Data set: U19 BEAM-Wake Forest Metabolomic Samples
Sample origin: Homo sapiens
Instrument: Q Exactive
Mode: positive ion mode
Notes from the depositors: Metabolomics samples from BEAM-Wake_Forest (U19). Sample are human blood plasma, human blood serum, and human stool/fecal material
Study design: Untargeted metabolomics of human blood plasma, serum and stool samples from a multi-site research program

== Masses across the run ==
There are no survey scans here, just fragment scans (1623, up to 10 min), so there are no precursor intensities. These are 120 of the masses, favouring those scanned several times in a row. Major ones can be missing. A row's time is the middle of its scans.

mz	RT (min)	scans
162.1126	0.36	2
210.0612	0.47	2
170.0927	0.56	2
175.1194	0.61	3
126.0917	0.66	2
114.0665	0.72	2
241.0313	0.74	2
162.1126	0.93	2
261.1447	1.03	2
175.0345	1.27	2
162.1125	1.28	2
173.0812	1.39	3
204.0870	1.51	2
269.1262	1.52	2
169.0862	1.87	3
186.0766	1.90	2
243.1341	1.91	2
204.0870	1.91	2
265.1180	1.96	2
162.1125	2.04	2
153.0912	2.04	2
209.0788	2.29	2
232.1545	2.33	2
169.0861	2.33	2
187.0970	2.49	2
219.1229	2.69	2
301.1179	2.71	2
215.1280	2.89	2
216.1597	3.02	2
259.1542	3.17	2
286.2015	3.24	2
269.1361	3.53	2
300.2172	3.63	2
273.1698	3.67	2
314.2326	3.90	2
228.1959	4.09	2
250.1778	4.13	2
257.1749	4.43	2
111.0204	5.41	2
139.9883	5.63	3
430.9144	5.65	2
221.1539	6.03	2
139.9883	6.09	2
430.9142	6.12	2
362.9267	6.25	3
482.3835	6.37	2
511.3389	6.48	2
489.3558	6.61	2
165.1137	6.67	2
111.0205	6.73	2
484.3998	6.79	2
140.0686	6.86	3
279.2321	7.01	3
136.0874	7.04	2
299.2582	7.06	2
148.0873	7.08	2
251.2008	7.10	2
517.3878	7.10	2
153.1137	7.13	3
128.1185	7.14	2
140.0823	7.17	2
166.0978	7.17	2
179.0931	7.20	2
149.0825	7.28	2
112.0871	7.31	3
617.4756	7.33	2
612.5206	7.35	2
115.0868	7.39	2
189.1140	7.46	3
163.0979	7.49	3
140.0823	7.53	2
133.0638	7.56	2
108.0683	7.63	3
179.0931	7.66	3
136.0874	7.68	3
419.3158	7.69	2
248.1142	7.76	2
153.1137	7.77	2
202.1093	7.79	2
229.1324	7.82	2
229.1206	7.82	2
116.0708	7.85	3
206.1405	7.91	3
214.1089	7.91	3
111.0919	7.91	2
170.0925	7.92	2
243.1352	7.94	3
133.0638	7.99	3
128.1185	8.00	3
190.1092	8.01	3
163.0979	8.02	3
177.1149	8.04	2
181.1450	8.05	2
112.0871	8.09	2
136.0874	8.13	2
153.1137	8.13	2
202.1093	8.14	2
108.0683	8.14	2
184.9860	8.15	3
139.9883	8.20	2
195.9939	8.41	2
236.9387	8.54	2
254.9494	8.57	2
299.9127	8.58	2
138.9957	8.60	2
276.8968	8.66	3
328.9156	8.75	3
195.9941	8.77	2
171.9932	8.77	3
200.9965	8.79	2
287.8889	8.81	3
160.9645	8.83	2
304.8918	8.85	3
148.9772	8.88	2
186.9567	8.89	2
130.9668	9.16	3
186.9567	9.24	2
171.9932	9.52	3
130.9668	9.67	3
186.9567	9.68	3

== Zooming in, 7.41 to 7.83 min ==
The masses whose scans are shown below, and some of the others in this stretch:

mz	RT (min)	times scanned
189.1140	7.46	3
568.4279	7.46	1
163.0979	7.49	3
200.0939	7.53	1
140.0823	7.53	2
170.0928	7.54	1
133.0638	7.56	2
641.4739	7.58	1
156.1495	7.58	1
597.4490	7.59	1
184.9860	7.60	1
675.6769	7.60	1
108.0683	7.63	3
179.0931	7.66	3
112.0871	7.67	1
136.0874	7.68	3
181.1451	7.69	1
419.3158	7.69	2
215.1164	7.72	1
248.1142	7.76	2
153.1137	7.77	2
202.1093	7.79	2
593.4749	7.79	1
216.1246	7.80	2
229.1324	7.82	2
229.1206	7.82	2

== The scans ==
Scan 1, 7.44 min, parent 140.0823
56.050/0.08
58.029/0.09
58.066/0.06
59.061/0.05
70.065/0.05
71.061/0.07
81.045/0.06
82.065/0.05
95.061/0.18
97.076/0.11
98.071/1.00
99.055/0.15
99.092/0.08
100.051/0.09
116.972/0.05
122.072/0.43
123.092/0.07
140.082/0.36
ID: Ion C6H10N3O+, likely [M+H]+ of C6H9N3O; structure open.
Peaks:
- 140.082 C6H10N3O+ (precursor)
- 122.072 C6H8N3+ (loss of H2O)
- 100.051 C3H6N3O+ (loss of C3H4)
- 99.055 C4H7N2O+ (loss of C2H3N)
- 98.071 C4H8N3+ (loss of C2H2O)
- 97.076 C5H9N2+ (loss of HNCO)
- 95.061 C5H7N2+ (loss of CH3NO)
- 82.065 C5H8N+ (loss of CH2N2O)
- 81.045 C4H5N2+ (loss of C2H5NO)
- 71.061 C3H7N2+ (loss of C3H3NO)
- 70.065 C4H8N+ (loss of C2H2N2O)
- 59.061 C2H7N2+ (loss of C4H3NO)
- 58.066 C3H8N+ (loss of C3H2N2O)
- 58.029 C2H4NO+ (loss of C4H6N2)
- 56.050 C3H6N+ (loss of C3H4N2O)

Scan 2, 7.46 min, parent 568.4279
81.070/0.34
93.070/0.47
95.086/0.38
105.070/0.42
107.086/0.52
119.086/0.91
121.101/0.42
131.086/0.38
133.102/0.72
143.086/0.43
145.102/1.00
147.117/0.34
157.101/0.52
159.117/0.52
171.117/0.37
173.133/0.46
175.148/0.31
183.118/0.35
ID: Fragments with one fitting formula: 173.133 C13H17+, 171.117 C13H15+, 159.117 C12H15+, 157.101 C12H13+, 147.117 C11H15+, 145.102 C11H13+, 143.086 C11H11+, 133.102 C10H13+, 131.086 C10H11+, 121.101 C9H13+, 119.086 C9H11+, 107.086 C8H11+, 105.070 C8H9+, 95.086 C7H11+, 93.070 C7H9+, 81.070 C6H9+. Candidate ion formulas, none certain: C36H59NO2P+, score 0.14.

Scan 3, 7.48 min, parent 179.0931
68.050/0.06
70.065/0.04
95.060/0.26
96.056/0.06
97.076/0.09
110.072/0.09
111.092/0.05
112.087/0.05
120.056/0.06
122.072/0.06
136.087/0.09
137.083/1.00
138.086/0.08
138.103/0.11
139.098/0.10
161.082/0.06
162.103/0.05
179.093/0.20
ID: Ion C8H11N4O+, likely [M+H]+ of C8H10N4O; structure open.
Peaks:
- 179.093 C8H11N4O+ (precursor)
- 161.082 C8H9N4+ (loss of H2O)
- 137.083 C6H9N4+ (loss of C2H2O)
- 136.087 C7H10N3+ (loss of HNCO)
- 122.072 C6H8N3+ (loss of C2H3NO)
- 120.056 C6H6N3+ (loss of C2H5NO)
- 112.087 C5H10N3+ (loss of C3HNO)
- 111.092 C6H11N2+ (loss of C2N2O)
- 110.072 C5H8N3+ (loss of C3H3NO)
- 97.076 C5H9N2+ (loss of C3H2N2O)
- 96.056 C4H6N3+ (loss of C4H5NO)
- 95.060 C5H7N2+ (loss of C3H4N2O)
- 70.065 C4H8N+
- 68.050 C4H6N+

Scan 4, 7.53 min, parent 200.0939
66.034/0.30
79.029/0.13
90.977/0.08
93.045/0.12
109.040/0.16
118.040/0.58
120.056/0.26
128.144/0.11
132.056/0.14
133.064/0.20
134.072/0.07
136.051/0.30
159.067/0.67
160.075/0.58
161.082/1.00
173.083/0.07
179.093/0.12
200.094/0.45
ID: Best ion formula, uncertain: C10H10N5+. This spectrum alone may not be enough to confirm it.
Peaks:
- 200.094 C10H10N5+ (precursor)
- 173.083 C9H9N4+ (loss of HCN)
- 161.082 C8H9N4+ (loss of C2HN)
- 160.075 C8H8N4+•
- 159.067 C8H7N4+ (loss of C2H3N)
- 134.072 C7H8N3+ (loss of C3H2N2)
- 133.064 C7H7N3+•
- 132.056 C7H6N3+ (loss of C3H4N2)
- 120.056 C6H6N3+ (loss of C4H4N2)
- 118.040 C6H4N3+ (loss of C4H6N2)
- 93.045 C5H5N2+
- 79.029 C4H3N2+
- 66.034 C4H4N+

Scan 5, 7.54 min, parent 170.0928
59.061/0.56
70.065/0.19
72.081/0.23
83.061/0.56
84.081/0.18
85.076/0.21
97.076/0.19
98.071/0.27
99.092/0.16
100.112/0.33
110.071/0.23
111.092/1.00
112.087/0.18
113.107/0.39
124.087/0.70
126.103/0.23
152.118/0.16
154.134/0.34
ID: Ion C7H12N3O2+, likely [M+H]+ of C7H11N3O2; structure open.
Ranked candidates:
- 1-Methyl-L-histidine, Cn1cnc(CC(N)C(=O)O)c1 as [M+H]+ 6%
- 3-methylhistidine, C[n+]1c[nH]cc1CC(N)C(=O)O as [M+H]+ 6%
- 2-(1H-imidazol-5-ylmethylamino)propanoic acid, CC(NCc1cnc[nH]1)C(=O)O as [M+H]+ 4%
- other 84%
Peaks:
- 126.103 C6H12N3+ (loss of CO2)
- 124.087 C6H10N3+ (loss of CH2O2)
- 112.087 C5H10N3+ (loss of C2H2O2)
- 111.092 C6H11N2+ (loss of CHNO2)
- 110.071 C5H8N3+ (loss of C2H4O2)
- 99.092 C5H11N2+ (loss of C2HNO2)
- 98.071 C4H8N3+ (loss of C3H4O2)
- 97.076 C5H9N2+ (loss of C2H3NO2)
- 85.076 C4H9N2+ (loss of C3H3NO2)
- 84.081 C5H10N+ (loss of C2H2N2O2)
- 83.061 C4H7N2+ (loss of C3H5NO2)
- 72.081 C4H10N+ (loss of C3H2N2O2)
- 70.065 C4H8N+
- 59.061 C2H7N2+

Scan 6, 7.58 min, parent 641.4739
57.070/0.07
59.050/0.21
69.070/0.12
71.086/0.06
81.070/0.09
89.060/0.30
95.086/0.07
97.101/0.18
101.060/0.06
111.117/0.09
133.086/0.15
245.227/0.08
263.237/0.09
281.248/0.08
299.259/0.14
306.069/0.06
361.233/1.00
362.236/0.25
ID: Fragments with one fitting formula: 133.086 C6H13O3+, 111.117 C8H15+, 101.060 C5H9O2+, 97.101 C7H13+, 95.086 C7H11+, 89.060 C4H9O2+, 81.070 C6H9+, 71.086 C5H11+, 69.070 C5H9+, 59.050 C3H7O+, 57.070 C4H9+.

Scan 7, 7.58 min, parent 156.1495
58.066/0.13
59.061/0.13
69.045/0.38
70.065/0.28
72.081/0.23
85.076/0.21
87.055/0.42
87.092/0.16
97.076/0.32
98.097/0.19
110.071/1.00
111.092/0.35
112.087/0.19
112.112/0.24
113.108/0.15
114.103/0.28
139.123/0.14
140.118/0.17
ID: Ion C8H18N3+, likely [M+H]+ of C8H17N3; structure open.
Peaks:
- 140.118 C7H14N3+ (loss of CH4)
- 139.123 C8H15N2+ (loss of NH3)
- 114.103 C5H12N3+ (loss of C3H6)
- 113.108 C6H13N2+ (loss of C2H5N)
- 112.112 C7H14N+ (loss of CH4N2)
- 112.087 C5H10N3+ (loss of C3H8)
- 111.092 C6H11N2+ (loss of C2H7N)
- 98.097 C6H12N+ (loss of C2H6N2)
- 97.076 C5H9N2+ (loss of C3H9N)
- 87.092 C4H11N2+ (loss of C4H7N)
- 85.076 C4H9N2+ (loss of C4H9N)
- 72.081 C4H10N+ (loss of C4H8N2)
- 70.065 C4H8N+ (loss of C4H10N2)
- 69.045 C3H5N2+ (loss of C5H13N)
- 59.061 C2H7N2+ (loss of C6H11N)
- 58.066 C3H8N+ (loss of C5H10N2)

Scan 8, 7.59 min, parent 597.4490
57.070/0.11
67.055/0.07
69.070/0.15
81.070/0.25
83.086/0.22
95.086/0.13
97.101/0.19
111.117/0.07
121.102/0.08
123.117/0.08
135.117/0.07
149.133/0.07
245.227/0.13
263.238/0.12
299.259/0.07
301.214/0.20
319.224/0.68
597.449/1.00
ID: Best ion formula, uncertain: C36H62NaO5+. Another ion of the same compound would help confirm this.
Peaks:
- 597.449 C36H62NaO5+ (precursor)
- 319.224 C18H32NaO3+
- 301.214 C18H30NaO2+
- 299.259 C18H35O3+
- 263.238 C18H31O+
- 245.227 C18H29+
- 149.133 C11H17+
- 135.117 C10H15+
- 123.117 C9H15+
- 121.102 C9H13+
- 111.117 C8H15+
- 97.101 C7H13+
- 95.086 C7H11+
- 83.086 C6H11+
- 81.070 C6H9+
- 69.070 C5H9+
- 67.055 C5H7+
- 57.070 C4H9+

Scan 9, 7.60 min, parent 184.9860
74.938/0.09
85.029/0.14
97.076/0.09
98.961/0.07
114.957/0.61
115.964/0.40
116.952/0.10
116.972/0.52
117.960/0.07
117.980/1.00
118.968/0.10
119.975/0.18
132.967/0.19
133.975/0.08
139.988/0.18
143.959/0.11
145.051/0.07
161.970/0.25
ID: Likely inorganic or metal-containing ion. A better scan would help confirm this.

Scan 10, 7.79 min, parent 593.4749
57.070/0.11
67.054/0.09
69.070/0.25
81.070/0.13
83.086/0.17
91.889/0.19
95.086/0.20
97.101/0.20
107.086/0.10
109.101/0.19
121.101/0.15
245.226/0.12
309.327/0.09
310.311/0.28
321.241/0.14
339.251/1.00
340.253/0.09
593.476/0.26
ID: Fragments with one fitting formula: 121.101 C9H13+, 109.101 C8H13+, 107.086 C8H11+, 97.101 C7H13+, 95.086 C7H11+, 83.086 C6H11+, 81.070 C6H9+, 69.070 C5H9+, 67.054 C5H7+, 57.070 C4H9+.

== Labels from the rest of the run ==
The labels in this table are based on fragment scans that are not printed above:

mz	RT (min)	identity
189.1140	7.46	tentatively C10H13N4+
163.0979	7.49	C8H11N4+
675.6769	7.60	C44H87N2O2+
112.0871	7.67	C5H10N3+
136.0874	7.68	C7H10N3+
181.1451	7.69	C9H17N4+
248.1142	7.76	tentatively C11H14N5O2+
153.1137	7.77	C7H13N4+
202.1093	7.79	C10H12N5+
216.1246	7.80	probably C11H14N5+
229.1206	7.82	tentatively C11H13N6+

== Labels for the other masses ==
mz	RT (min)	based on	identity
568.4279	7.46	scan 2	unknown
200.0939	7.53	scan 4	tentatively C10H10N5+
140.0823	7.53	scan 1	probably C6H9N3O [M+H]+
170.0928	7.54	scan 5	probably C7H11N3O2 [M+H]+
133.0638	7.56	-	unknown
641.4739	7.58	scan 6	unknown
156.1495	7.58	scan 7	probably C8H17N3 [M+H]+
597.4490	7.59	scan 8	tentatively C36H62NaO5+
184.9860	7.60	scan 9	probably an inorganic or metal-containing ion
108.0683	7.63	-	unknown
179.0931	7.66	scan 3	probably C8H10N4O [M+H]+
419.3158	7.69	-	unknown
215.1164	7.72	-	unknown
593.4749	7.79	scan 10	unknown
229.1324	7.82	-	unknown